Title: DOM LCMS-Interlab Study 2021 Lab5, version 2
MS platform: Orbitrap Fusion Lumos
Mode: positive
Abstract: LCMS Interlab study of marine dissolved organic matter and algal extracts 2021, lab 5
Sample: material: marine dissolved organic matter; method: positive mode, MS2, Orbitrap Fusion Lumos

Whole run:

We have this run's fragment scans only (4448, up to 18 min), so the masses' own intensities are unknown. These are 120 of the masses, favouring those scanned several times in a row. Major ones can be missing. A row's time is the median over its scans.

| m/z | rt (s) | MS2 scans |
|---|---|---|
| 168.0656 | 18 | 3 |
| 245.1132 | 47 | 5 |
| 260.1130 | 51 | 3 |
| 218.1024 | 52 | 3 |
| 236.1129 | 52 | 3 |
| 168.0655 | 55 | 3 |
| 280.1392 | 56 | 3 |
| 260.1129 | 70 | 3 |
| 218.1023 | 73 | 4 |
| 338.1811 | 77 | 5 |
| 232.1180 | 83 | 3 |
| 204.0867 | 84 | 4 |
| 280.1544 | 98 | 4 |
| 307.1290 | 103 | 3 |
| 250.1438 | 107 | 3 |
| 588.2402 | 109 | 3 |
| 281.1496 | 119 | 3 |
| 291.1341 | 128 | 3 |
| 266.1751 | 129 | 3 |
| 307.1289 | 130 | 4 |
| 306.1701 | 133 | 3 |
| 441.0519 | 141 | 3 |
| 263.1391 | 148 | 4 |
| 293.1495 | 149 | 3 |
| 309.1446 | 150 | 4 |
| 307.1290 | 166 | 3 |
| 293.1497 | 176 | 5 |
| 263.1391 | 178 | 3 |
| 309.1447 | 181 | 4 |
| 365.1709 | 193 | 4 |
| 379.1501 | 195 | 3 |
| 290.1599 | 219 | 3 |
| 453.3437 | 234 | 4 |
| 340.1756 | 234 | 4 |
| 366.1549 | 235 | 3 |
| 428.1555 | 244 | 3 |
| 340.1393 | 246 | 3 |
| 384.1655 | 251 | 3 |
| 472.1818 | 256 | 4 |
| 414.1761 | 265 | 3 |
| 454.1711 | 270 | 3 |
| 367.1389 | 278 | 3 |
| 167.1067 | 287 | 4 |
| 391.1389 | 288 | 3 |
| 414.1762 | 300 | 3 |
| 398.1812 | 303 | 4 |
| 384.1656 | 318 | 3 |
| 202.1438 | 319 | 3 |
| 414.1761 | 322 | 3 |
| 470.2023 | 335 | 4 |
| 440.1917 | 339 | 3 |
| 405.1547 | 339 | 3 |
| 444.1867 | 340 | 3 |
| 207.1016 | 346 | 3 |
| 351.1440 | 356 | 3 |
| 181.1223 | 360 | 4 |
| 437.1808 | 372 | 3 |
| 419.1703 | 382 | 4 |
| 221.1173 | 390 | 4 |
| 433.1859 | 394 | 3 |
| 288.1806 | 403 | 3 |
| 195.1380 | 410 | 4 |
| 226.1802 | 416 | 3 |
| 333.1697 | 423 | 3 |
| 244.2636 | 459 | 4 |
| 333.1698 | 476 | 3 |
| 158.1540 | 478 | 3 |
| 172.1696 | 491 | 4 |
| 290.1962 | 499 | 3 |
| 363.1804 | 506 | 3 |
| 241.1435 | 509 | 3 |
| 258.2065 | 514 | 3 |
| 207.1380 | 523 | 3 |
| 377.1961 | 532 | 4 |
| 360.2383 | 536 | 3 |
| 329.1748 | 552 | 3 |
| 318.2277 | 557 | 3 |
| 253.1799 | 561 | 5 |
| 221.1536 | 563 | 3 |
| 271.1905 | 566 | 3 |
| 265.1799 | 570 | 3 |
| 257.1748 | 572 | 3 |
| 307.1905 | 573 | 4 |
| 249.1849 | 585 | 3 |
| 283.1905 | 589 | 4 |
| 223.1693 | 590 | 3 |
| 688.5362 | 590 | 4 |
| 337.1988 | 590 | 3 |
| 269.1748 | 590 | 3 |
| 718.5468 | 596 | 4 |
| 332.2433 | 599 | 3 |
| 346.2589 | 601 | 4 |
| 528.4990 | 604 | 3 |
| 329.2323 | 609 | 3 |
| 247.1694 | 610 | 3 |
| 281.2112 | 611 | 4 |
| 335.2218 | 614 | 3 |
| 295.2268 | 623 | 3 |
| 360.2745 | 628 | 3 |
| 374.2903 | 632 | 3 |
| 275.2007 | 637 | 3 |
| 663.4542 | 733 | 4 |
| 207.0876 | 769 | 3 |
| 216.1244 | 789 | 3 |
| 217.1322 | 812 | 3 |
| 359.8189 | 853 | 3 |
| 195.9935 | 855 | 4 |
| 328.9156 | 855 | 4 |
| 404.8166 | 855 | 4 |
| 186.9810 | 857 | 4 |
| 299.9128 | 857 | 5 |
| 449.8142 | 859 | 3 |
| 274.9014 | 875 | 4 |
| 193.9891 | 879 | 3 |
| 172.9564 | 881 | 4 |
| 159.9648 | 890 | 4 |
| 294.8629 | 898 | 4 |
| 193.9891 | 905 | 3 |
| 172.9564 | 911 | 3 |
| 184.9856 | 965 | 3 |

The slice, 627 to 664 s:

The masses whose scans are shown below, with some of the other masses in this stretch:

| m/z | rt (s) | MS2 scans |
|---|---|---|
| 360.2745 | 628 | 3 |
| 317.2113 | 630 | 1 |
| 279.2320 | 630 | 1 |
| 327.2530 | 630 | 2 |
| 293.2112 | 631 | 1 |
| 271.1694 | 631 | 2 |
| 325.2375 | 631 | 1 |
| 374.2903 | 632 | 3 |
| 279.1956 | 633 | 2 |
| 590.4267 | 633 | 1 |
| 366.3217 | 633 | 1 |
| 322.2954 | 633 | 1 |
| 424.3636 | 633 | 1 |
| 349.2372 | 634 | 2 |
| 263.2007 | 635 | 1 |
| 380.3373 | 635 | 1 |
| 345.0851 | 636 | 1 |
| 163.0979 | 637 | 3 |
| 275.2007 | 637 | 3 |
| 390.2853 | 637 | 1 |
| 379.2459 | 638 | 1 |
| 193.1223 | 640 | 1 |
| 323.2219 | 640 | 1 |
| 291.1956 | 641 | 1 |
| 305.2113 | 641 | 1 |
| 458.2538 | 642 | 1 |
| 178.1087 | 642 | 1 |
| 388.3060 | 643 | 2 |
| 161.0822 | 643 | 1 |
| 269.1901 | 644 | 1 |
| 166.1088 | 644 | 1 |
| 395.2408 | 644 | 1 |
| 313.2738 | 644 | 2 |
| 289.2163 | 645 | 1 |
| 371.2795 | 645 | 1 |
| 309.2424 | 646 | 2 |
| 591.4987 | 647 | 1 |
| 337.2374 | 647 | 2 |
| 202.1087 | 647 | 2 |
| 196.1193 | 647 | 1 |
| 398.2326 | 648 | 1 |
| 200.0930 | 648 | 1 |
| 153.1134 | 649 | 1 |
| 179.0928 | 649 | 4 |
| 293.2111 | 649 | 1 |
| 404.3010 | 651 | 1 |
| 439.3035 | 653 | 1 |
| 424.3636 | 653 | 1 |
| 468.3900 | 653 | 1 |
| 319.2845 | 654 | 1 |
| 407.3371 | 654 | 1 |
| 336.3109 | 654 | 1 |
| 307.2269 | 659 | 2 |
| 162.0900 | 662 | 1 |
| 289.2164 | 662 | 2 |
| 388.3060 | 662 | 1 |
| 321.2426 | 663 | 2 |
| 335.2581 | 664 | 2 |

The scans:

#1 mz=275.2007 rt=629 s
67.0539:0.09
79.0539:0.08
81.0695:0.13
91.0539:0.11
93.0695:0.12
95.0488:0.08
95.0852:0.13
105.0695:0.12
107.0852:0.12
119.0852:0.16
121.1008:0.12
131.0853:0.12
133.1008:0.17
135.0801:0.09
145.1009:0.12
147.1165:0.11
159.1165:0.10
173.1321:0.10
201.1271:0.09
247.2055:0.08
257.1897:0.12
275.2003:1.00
The ion is C18H27O2+. Estimated probability 1.00.
Peaks: 67.0539 = C5H7+; 79.0539 = C6H7+; 81.0695 = C6H9+; 91.0539 = C7H7+; 93.0695 = C7H9+; 95.0488 = C6H7O+; 95.0852 = C7H11+; 105.0695 = C8H9+; 107.0852 = C8H11+; 119.0852 = C9H11+; 121.1008 = C9H13+; 131.0853 = C10H11+; 133.1008 = C10H13+; 135.0801 = C9H11O+; 145.1009 = C11H13+; 147.1165 = C11H15+; 159.1165 = C12H15+; 173.1321 = C13H17+; 201.1271 = C14H17O+ (C4H10O lost); 247.2055 = C17H27O+ (CO lost); 257.1897 = C18H25O+ (H2O lost); 275.2003 = C18H27O2+ (precursor)

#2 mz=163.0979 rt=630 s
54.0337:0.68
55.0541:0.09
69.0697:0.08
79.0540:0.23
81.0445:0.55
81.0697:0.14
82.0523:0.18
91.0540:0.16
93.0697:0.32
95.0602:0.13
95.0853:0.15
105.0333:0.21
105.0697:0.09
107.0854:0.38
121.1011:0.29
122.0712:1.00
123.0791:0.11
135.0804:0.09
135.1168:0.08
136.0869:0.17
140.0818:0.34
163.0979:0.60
The ion is C8H11N4+. Estimated probability 1.00.
Peaks: 54.0337 = C3H4N+; 55.0541 = C4H7+; 69.0697 = C5H9+ (C3H2N4 lost); 79.0540 = C6H7+ (C2H4N4 lost); 81.0445 = C4H5N2+ (C4H6N2 lost); 81.0697 = C6H9+ (C2H2N4 lost); 95.0602 = C5H7N2+ (C3H4N2 lost); 122.0712 = C6H8N3+ (C2H3N lost); 123.0791 = C6H9N3+•; 136.0869 = C7H10N3+ (HCN lost); 163.0979 = C8H11N4+ (precursor)

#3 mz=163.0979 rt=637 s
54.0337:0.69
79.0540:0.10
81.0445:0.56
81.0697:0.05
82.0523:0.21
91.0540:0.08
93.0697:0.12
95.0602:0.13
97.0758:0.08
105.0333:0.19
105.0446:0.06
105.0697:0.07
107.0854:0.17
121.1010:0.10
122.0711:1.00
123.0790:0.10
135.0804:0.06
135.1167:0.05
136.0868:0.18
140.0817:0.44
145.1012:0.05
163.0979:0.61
The ion is C8H11N4+. Estimated probability 1.00.
Peaks: 54.0337 = C3H4N+; 79.0540 = C6H7+ (C2H4N4 lost); 81.0445 = C4H5N2+ (C4H6N2 lost); 81.0697 = C6H9+ (C2H2N4 lost); 95.0602 = C5H7N2+ (C3H4N2 lost); 97.0758 = C5H9N2+ (C3H2N2 lost); 105.0446 = C6H5N2+ (C2H6N2 lost); 122.0711 = C6H8N3+ (C2H3N lost); 136.0868 = C7H10N3+ (HCN lost); 163.0979 = C8H11N4+ (precursor)

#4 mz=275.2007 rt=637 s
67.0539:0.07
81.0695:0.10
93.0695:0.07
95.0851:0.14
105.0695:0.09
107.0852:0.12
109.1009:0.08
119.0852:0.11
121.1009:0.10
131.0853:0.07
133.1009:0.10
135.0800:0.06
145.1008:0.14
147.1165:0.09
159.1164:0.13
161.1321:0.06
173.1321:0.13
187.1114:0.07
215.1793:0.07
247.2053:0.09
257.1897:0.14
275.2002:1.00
The ion is C18H27O2+. Estimated probability 1.00.
Peaks: 67.0539 = C5H7+; 81.0695 = C6H9+; 93.0695 = C7H9+; 95.0851 = C7H11+; 105.0695 = C8H9+; 107.0852 = C8H11+; 109.1009 = C8H13+; 119.0852 = C9H11+; 121.1009 = C9H13+; 131.0853 = C10H11+; 133.1009 = C10H13+; 135.0800 = C9H11O+; 145.1008 = C11H13+; 147.1165 = C11H15+; 159.1164 = C12H15+; 161.1321 = C12H17+; 173.1321 = C13H17+; 187.1114 = C13H15O+ (C5H12O lost); 215.1793 = C16H23+ (C2H4O2 lost); 247.2053 = C17H27O+ (CO lost); 257.1897 = C18H25O+ (H2O lost); 275.2002 = C18H27O2+ (precursor)

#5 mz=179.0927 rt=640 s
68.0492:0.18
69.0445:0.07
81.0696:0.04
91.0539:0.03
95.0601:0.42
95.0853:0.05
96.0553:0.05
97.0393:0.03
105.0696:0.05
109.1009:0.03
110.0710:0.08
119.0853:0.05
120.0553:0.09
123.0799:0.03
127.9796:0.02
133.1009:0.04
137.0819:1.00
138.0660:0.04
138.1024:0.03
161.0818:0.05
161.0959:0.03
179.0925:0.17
The ion is C8H11N4O+. Estimated probability 1.00.
Peaks: 68.0492 = C4H6N+; 69.0445 = C3H5N2+; 95.0601 = C5H7N2+ (C3H4N2O lost); 96.0553 = C4H6N3+ (C4H5NO lost); 110.0710 = C5H8N3+ (C3H3NO lost); 120.0553 = C6H6N3+ (C2H5NO lost); 137.0819 = C6H9N4+ (C2H2O lost); 161.0818 = C8H9N4+ (H2O lost); 179.0925 = C8H11N4O+ (precursor)

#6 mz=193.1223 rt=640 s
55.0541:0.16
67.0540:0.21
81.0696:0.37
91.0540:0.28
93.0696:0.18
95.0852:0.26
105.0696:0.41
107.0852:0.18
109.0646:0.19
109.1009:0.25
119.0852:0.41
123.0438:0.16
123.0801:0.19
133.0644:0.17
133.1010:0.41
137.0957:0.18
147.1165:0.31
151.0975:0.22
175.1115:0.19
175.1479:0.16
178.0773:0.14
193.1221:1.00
The ion is C12H17O2+. Estimated probability 1.00.
Peaks: 55.0541 = C4H7+; 67.0540 = C5H7+; 81.0696 = C6H9+; 91.0540 = C7H7+; 93.0696 = C7H9+; 95.0852 = C7H11+ (C5H6O2 lost); 105.0696 = C8H9+ (C4H8O2 lost); 107.0852 = C8H11+ (C4H6O2 lost); 109.0646 = C7H9O+ (C5H8O lost); 109.1009 = C8H13+ (C4H4O2 lost); 119.0852 = C9H11+ (C3H6O2 lost); 123.0438 = C7H7O2+ (C5H10 lost); 123.0801 = C8H11O+ (C4H6O lost); 133.0644 = C9H9O+ (C3H8O lost); 133.1010 = C10H13+ (C2H4O2 lost); 137.0957 = C9H13O+ (C3H4O lost); 147.1165 = C11H15+ (CH2O2 lost); 175.1115 = C12H15O+ (H2O lost); 193.1221 = C12H17O2+ (precursor)

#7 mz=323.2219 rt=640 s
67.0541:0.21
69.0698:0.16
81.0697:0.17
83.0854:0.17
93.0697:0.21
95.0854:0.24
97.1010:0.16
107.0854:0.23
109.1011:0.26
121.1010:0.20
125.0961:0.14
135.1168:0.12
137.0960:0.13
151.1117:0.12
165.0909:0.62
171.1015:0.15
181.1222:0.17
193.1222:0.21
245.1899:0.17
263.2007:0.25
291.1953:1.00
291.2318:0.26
C19H31O4+; most likely C19H30O4 as [M+H]+. No structure assigned. Estimated probability 0.93.
Peaks: 67.0541 = C5H7+; 69.0698 = C5H9+; 81.0697 = C6H9+; 83.0854 = C6H11+; 93.0697 = C7H9+; 95.0854 = C7H11+; 97.1010 = C7H13+; 107.0854 = C8H11+; 109.1011 = C8H13+; 121.1010 = C9H13+; 125.0961 = C8H13O+; 135.1168 = C10H15+; 137.0960 = C9H13O+; 151.1117 = C10H15O+; 165.0909 = C10H13O2+; 171.1015 = C9H15O3+; 181.1222 = C11H17O2+; 193.1222 = C12H17O2+; 245.1899 = C17H25O+ (C2H6O3 lost); 263.2007 = C17H27O2+ (C2H4O2 lost); 291.1953 = C18H27O3+ (CH4O lost)

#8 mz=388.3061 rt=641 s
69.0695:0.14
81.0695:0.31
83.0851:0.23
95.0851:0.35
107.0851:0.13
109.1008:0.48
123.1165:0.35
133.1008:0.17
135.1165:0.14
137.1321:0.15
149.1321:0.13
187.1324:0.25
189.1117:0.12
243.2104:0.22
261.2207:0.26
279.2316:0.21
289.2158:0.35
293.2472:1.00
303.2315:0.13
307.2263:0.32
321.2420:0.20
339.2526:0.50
The ion is C21H42NO5+. Estimated probability 1.00.
Peaks: 69.0695 = C5H9+; 81.0695 = C6H9+; 83.0851 = C6H11+; 95.0851 = C7H11+; 107.0851 = C8H11+; 109.1008 = C8H13+; 123.1165 = C9H15+; 133.1008 = C10H13+; 135.1165 = C10H15+; 137.1321 = C10H17+; 149.1321 = C11H17+; 187.1324 = C10H19O3+; 189.1117 = C9H17O4+; 243.2104 = C18H27+; 261.2207 = C18H29O+; 279.2316 = C18H31O2+; 289.2158 = C19H29O2+; 293.2472 = C19H33O2+; 303.2315 = C20H31O2+; 307.2263 = C19H31O3+; 321.2420 = C20H33O3+; 339.2526 = C20H35O4+

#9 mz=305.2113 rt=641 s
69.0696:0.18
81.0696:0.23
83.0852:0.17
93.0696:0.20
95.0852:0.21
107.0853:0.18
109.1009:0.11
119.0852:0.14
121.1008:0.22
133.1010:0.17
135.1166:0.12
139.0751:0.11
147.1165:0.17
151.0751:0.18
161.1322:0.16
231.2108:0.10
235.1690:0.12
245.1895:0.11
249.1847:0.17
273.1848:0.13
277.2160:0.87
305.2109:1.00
The ion is C19H29O3+. Estimated probability 1.00.
Peaks: 69.0696 = C5H9+; 81.0696 = C6H9+; 83.0852 = C6H11+; 93.0696 = C7H9+; 95.0852 = C7H11+; 107.0853 = C8H11+; 109.1009 = C8H13+; 119.0852 = C9H11+; 121.1008 = C9H13+; 133.1010 = C10H13+; 135.1166 = C10H15+; 139.0751 = C8H11O2+; 147.1165 = C11H15+; 151.0751 = C9H11O2+; 161.1322 = C12H17+; 231.2108 = C17H27+ (C2H2O3 lost); 235.1690 = C15H23O2+ (C4H6O lost); 245.1895 = C17H25O+ (C2H4O2 lost); 249.1847 = C16H25O2+ (C3H4O lost); 273.1848 = C18H25O2+ (CH4O lost); 277.2160 = C18H29O2+ (CO lost); 305.2109 = C19H29O3+ (precursor)

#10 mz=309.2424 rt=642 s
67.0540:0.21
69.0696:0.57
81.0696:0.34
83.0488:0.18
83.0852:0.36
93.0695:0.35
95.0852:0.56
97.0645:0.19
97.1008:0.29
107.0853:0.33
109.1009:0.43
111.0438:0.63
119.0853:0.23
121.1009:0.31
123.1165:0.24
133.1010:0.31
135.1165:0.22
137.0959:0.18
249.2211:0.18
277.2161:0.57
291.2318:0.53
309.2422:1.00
The ion is C19H33O3+. Estimated probability 0.99.
Peaks: 67.0540 = C5H7+; 69.0696 = C5H9+; 81.0696 = C6H9+; 83.0488 = C5H7O+; 83.0852 = C6H11+; 93.0695 = C7H9+; 95.0852 = C7H11+; 97.0645 = C6H9O+; 97.1008 = C7H13+; 107.0853 = C8H11+; 109.1009 = C8H13+; 111.0438 = C6H7O2+; 119.0853 = C9H11+; 121.1009 = C9H13+; 123.1165 = C9H15+; 133.1010 = C10H13+; 135.1165 = C10H15+; 137.0959 = C9H13O+; 249.2211 = C17H29O+ (C2H4O2 lost); 277.2161 = C18H29O2+ (CH4O lost); 291.2318 = C19H31O2+ (H2O lost); 309.2422 = C19H33O3+ (precursor)

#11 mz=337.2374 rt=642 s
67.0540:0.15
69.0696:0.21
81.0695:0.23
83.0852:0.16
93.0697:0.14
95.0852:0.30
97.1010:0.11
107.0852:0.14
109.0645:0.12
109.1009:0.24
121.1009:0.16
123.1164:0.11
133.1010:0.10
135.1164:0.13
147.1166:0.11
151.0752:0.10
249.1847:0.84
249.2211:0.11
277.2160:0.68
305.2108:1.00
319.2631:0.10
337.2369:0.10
The ion is C20H33O4+. Estimated probability 1.00.
Peaks: 67.0540 = C5H7+; 69.0696 = C5H9+; 81.0695 = C6H9+; 83.0852 = C6H11+; 93.0697 = C7H9+; 95.0852 = C7H11+; 97.1010 = C7H13+; 107.0852 = C8H11+; 109.0645 = C7H9O+; 109.1009 = C8H13+; 121.1009 = C9H13+; 123.1164 = C9H15+; 133.1010 = C10H13+; 135.1164 = C10H15+; 147.1166 = C11H15+; 151.0752 = C9H11O2+; 249.1847 = C16H25O2+ (C4H8O2 lost); 249.2211 = C17H29O+ (C3H4O3 lost); 277.2160 = C18H29O2+ (C2H4O2 lost); 305.2108 = C19H29O3+ (CH4O lost); 337.2369 = C20H33O4+ (precursor)

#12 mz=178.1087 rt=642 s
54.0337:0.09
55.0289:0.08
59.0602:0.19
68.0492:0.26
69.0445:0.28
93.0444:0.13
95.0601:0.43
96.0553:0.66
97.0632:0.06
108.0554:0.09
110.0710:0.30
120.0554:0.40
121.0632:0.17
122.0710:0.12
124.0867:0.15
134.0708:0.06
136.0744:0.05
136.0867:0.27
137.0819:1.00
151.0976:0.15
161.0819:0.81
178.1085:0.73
The ion is C8H12N5+. Estimated probability 1.00.
Peaks: 54.0337 = C3H4N+; 55.0289 = C2H3N2+; 59.0602 = C2H7N2+; 68.0492 = C4H6N+; 69.0445 = C3H5N2+; 93.0444 = C5H5N2+ (C3H7N3 lost); 95.0601 = C5H7N2+ (C3H5N3 lost); 96.0553 = C4H6N3+ (C4H6N2 lost); 108.0554 = C5H6N3+ (C3H6N2 lost); 110.0710 = C5H8N3+ (C3H4N2 lost); 120.0554 = C6H6N3+ (C2H6N2 lost); 121.0632 = C6H7N3+•; 122.0710 = C6H8N3+ (C2H4N2 lost); 124.0867 = C6H10N3+ (C2H2N2 lost); 134.0708 = C7H8N3+ (CH4N2 lost); 136.0867 = C7H10N3+ (CH2N2 lost); 137.0819 = C6H9N4+ (C2H3N lost); 151.0976 = C7H11N4+ (HCN lost); 161.0819 = C8H9N4+ (NH3 lost); 178.1085 = C8H12N5+ (precursor)

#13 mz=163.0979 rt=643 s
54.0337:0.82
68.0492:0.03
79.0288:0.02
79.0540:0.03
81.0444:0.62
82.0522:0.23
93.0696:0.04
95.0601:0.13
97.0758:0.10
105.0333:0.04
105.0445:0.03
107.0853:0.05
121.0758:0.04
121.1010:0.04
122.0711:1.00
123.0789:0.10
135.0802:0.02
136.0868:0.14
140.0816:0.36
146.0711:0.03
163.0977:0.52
The ion is C8H11N4+. Estimated probability 1.00.
Peaks: 54.0337 = C3H4N+; 81.0444 = C4H5N2+ (C4H6N2 lost); 95.0601 = C5H7N2+ (C3H4N2 lost); 97.0758 = C5H9N2+ (C3H2N2 lost); 122.0711 = C6H8N3+ (C2H3N lost); 136.0868 = C7H10N3+ (HCN lost); 163.0977 = C8H11N4+ (precursor)

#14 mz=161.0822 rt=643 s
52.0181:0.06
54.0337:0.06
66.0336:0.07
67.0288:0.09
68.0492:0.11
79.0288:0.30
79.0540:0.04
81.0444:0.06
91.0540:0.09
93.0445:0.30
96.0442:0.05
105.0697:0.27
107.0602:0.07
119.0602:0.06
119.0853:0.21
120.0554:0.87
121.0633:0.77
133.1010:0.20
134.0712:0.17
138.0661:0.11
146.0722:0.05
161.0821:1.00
The ion is C8H9N4+. Estimated probability 1.00.
Peaks: 52.0181 = C3H2N+; 54.0337 = C3H4N+; 66.0336 = C4H4N+ (C4H5N3 lost); 67.0288 = C3H3N2+ (C5H6N2 lost); 68.0492 = C4H6N+ (C4H3N3 lost); 79.0288 = C4H3N2+ (C4H6N2 lost); 79.0540 = C6H7+ (C2H2N4 lost); 81.0444 = C4H5N2+ (C4H4N2 lost); 93.0445 = C5H5N2+ (C3H4N2 lost); 107.0602 = C6H7N2+ (C2H2N2 lost); 119.0602 = C7H7N2+ (CH2N2 lost); 120.0554 = C6H6N3+ (C2H3N lost); 121.0633 = C6H7N3+•; 134.0712 = C7H8N3+ (HCN lost); 161.0821 = C8H9N4+ (precursor)

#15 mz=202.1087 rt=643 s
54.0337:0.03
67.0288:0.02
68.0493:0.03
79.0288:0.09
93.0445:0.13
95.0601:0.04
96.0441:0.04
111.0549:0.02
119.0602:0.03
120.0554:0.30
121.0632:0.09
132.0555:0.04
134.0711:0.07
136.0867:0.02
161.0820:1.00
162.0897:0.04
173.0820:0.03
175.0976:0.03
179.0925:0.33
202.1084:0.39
The ion is C10H12N5+. Estimated probability 0.99.
Peaks: 79.0288 = C4H3N2+; 93.0445 = C5H5N2+; 120.0554 = C6H6N3+ (C4H6N2 lost); 134.0711 = C7H8N3+ (C3H4N2 lost); 161.0820 = C8H9N4+ (C2H3N lost); 202.1084 = C10H12N5+ (precursor)

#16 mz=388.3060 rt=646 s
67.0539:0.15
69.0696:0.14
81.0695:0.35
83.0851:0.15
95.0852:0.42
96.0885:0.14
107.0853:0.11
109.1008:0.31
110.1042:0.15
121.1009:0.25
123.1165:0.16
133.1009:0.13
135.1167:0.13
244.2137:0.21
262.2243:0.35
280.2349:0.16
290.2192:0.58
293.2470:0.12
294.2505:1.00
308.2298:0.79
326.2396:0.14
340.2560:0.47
Best ion formula, uncertain: C21H42NO5+. Some main peaks are unassigned, so the spectrum may be mixed.

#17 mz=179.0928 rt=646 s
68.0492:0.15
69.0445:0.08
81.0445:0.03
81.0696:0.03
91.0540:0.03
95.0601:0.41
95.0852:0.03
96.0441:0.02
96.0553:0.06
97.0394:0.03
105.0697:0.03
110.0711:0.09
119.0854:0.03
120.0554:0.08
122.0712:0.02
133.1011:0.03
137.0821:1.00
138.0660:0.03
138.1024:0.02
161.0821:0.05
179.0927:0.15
The ion is C8H11N4O+. Estimated probability 1.00.
Peaks: 68.0492 = C4H6N+; 69.0445 = C3H5N2+; 95.0601 = C5H7N2+ (C3H4N2O lost); 96.0553 = C4H6N3+ (C4H5NO lost); 110.0711 = C5H8N3+ (C3H3NO lost); 120.0554 = C6H6N3+ (C2H5NO lost); 137.0821 = C6H9N4+ (C2H2O lost); 161.0821 = C8H9N4+ (H2O lost); 179.0927 = C8H11N4O+ (precursor)

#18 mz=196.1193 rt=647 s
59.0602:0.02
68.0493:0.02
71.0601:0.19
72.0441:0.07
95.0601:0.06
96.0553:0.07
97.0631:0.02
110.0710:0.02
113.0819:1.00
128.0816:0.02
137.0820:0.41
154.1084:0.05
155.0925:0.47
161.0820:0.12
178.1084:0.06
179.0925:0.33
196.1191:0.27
The ion is C8H14N5O+. Estimated probability 0.99.
Peaks: 71.0601 = C3H7N2+; 72.0441 = C3H6NO+; 95.0601 = C5H7N2+; 96.0553 = C4H6N3+; 113.0819 = C4H9N4+ (C4H5NO lost); 137.0820 = C6H9N4+ (C2H5NO lost); 154.1084 = C6H12N5+ (C2H2O lost); 155.0925 = C6H11N4O+ (C2H3N lost); 161.0820 = C8H9N4+ (H2O + NH3 lost); 178.1084 = C8H12N5+ (H2O lost); 179.0925 = C8H11N4O+ (NH3 lost); 196.1191 = C8H14N5O+ (precursor)

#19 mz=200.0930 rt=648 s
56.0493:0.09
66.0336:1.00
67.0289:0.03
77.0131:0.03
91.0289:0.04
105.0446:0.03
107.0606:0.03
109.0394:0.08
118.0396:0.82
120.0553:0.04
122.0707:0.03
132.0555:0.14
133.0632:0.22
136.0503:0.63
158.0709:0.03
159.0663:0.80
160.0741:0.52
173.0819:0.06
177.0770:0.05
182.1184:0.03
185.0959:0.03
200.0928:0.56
The ion is C10H10N5+. Estimated probability 1.00.
Peaks: 56.0493 = C3H6N+; 66.0336 = C4H4N+; 118.0396 = C6H4N3+ (C4H6N2 lost); 120.0553 = C6H6N3+ (C4H4N2 lost); 132.0555 = C7H6N3+ (C3H4N2 lost); 133.0632 = C7H7N3+•; 159.0663 = C8H7N4+ (C2H3N lost); 160.0741 = C8H8N4+•; 173.0819 = C9H9N4+ (HCN lost); 200.0928 = C10H10N5+ (precursor)

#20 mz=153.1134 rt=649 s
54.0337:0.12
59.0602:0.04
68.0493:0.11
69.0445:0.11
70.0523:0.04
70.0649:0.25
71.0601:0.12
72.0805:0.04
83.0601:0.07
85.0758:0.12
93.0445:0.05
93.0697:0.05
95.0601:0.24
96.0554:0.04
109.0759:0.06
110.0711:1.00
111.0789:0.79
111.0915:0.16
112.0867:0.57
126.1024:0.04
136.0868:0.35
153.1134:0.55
The ion is C7H13N4+. Estimated probability 1.00.
Peaks: 54.0337 = C3H4N+ (C4H9N3 lost); 59.0602 = C2H7N2+ (C5H6N2 lost); 68.0493 = C4H6N+ (C3H7N3 lost); 69.0445 = C3H5N2+ (C4H8N2 lost); 70.0649 = C4H8N+ (C3H5N3 lost); 71.0601 = C3H7N2+ (C4H6N2 lost); 72.0805 = C4H10N+ (C3H3N3 lost); 83.0601 = C4H7N2+ (C3H6N2 lost); 85.0758 = C4H9N2+ (C3H4N2 lost); 93.0445 = C5H5N2+ (C2H8N2 lost); 95.0601 = C5H7N2+ (C2H6N2 lost); 109.0759 = C6H9N2+ (CH4N2 lost); 110.0711 = C5H8N3+ (C2H5N lost); 111.0915 = C6H11N2+ (CH2N2 lost); 112.0867 = C5H10N3+ (C2H3N lost); 136.0868 = C7H10N3+ (NH3 lost); 153.1134 = C7H13N4+ (precursor)

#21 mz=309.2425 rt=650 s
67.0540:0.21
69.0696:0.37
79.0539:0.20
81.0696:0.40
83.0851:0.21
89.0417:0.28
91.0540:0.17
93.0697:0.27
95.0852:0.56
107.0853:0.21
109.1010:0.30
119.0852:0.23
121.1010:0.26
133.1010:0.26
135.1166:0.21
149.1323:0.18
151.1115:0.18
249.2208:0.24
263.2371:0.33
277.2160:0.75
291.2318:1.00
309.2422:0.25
The ion is C19H33O3+. Estimated probability 1.00.
Peaks: 67.0540 = C5H7+; 69.0696 = C5H9+; 79.0539 = C6H7+; 81.0696 = C6H9+; 83.0851 = C6H11+; 91.0540 = C7H7+; 93.0697 = C7H9+; 95.0852 = C7H11+; 107.0853 = C8H11+; 109.1010 = C8H13+; 119.0852 = C9H11+; 121.1010 = C9H13+; 133.1010 = C10H13+; 135.1166 = C10H15+; 149.1323 = C11H17+; 151.1115 = C10H15O+; 249.2208 = C17H29O+ (C2H4O2 lost); 263.2371 = C18H31O+ (CH2O2 lost); 277.2160 = C18H29O2+ (CH4O lost); 291.2318 = C19H31O2+ (H2O lost); 309.2422 = C19H33O3+ (precursor)

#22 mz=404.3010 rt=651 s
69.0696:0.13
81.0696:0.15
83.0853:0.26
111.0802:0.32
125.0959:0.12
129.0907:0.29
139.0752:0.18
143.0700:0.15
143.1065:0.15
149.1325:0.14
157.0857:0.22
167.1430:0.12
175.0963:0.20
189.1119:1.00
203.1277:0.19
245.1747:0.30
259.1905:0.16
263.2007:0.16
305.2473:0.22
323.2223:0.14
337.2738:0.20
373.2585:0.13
C21H42NO6+; most likely C21H38O6 as [M+NH4]+. No structure assigned. Estimated probability 0.88.
Peaks: 69.0696 = C5H9+; 81.0696 = C6H9+; 83.0853 = C6H11+; 111.0802 = C7H11O+; 125.0959 = C8H13O+; 129.0907 = C7H13O2+; 139.0752 = C8H11O2+; 143.0700 = C7H11O3+; 143.1065 = C8H15O2+; 149.1325 = C11H17+; 157.0857 = C8H13O3+; 167.1430 = C11H19O+; 175.0963 = C8H15O4+; 189.1119 = C9H17O4+; 203.1277 = C10H19O4+; 245.1747 = C13H25O4+; 259.1905 = C14H27O4+; 305.2473 = C20H33O2+; 373.2585 = C20H37O6+ (CH5N lost)

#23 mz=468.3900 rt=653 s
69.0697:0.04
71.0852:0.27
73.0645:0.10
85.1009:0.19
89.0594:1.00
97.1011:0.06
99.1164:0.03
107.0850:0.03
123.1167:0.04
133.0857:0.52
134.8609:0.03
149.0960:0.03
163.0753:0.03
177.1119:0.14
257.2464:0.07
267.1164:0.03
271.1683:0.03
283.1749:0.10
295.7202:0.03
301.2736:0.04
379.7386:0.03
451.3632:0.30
Tentatively Hexaethylene glycol monododecyl ether, CCCCCCCCCCCCOCCOCCOCCOCCOCCOCCO or a related isomer (C24H50O7, [M+NH4]+). Estimated probability 0.55.
Peaks: 69.0697 = C5H9+; 71.0852 = C5H11+; 73.0645 = C4H9O+; 85.1009 = C6H13+; 97.1011 = C7H13+; 257.2464 = C16H33O2+; 283.1749 = C12H27O7+; 451.3632 = C24H51O7+ (NH3 lost)

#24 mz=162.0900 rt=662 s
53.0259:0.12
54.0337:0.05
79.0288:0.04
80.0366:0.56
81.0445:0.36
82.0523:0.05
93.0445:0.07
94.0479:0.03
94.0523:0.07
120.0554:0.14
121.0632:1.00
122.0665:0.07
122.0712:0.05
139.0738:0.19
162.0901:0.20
By mass alone: 122.0712 C6H8N3+, 120.0554 C6H6N3+, 93.0445 C5H5N2+.

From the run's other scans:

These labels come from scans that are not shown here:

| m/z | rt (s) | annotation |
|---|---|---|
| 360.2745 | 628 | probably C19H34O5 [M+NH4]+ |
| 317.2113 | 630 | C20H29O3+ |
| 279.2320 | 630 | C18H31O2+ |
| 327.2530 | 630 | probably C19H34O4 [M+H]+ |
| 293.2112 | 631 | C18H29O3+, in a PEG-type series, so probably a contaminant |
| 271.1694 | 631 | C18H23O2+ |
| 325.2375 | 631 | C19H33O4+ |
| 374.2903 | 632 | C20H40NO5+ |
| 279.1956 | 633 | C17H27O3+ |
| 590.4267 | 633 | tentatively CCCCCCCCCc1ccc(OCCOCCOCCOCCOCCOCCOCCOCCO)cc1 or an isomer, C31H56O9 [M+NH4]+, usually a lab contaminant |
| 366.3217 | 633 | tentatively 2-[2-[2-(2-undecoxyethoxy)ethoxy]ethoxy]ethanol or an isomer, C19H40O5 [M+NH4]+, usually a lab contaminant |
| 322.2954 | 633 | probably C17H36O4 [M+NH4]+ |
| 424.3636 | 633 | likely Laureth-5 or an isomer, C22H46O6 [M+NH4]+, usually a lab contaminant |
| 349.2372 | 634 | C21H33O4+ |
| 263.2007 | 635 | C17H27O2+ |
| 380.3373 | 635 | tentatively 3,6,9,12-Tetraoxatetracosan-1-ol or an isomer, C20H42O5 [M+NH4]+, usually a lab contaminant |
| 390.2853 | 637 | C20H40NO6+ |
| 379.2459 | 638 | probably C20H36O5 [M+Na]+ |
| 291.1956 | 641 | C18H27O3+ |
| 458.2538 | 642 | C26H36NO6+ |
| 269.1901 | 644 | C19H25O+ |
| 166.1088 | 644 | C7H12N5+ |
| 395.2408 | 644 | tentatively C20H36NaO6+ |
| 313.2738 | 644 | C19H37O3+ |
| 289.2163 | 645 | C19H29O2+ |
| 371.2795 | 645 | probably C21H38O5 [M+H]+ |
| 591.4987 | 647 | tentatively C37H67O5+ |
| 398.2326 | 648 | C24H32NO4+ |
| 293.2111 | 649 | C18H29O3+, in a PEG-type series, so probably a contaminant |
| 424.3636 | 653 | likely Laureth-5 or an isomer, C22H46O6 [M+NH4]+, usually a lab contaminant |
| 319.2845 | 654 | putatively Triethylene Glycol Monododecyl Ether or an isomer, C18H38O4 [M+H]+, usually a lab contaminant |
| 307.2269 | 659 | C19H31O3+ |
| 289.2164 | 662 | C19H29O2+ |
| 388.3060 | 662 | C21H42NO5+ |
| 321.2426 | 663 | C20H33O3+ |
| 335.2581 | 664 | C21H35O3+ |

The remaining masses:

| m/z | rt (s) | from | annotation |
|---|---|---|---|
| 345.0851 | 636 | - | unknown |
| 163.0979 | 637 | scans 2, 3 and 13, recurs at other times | C8H11N4+ (perhaps background, or a peak's tail) |
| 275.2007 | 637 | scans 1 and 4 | C18H27O2+ |
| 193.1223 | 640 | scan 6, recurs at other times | C12H17O2+ (perhaps background, or a peak's tail) |
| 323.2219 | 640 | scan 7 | probably C19H30O4 [M+H]+ |
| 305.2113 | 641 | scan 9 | C19H29O3+ |
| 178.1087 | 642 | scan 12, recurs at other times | C8H12N5+ (perhaps background, or a peak's tail) |
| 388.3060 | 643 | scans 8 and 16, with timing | probably [M+NH4]+ of the molecule that gives 371.2795 (C21H38O5) |
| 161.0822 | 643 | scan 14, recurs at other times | C8H9N4+ (perhaps background, or a peak's tail) |
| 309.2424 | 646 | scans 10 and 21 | C19H33O3+ |
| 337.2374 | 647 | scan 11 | C20H33O4+, in a PEG-type series, so probably a contaminant |
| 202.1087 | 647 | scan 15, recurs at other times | C10H12N5+ (perhaps background, or a peak's tail) |
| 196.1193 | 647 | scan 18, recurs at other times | C8H14N5O+ (perhaps background, or a peak's tail) |
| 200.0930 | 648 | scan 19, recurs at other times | C10H10N5+ (perhaps background, or a peak's tail) |
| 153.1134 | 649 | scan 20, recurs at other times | C7H13N4+ (perhaps background, or a peak's tail) |
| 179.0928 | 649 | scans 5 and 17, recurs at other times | C8H11N4O+ (perhaps background, or a peak's tail) |
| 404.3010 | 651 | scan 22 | probably C21H38O6 [M+NH4]+ |
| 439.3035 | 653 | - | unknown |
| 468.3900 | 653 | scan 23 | tentatively Hexaethylene glycol monododecyl ether or an isomer, C24H50O7 [M+NH4]+, usually a lab contaminant |
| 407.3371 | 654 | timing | probably [M+H]+ of the molecule that gives 424.3636 (likely Laureth-5 or an isomer), usually a lab contaminant |
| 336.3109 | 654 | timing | probably [M+NH4]+ of the molecule that gives 319.2845 (putatively Triethylene Glycol Monododecyl Ether or an isomer), usually a lab contaminant |
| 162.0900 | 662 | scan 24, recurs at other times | unknown (perhaps background, or a peak's tail) |

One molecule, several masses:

- At 645 s, 2 masses probably come from one molecule, C21H38O5: 371.2795 [M+H]+ and 388.3060 [M+NH4]+.
- At 653 s, 2 masses probably come from one molecule, likely Laureth-5 or an isomer (C22H46O6), usually a lab contaminant: 424.3636 [M+NH4]+ and 407.3371 [M+H]+.
- At 654 s, 2 masses probably come from one molecule, putatively Triethylene Glycol Monododecyl Ether or an isomer (C18H38O4), usually a lab contaminant: 319.2845 [M+H]+ and 336.3109 [M+NH4]+.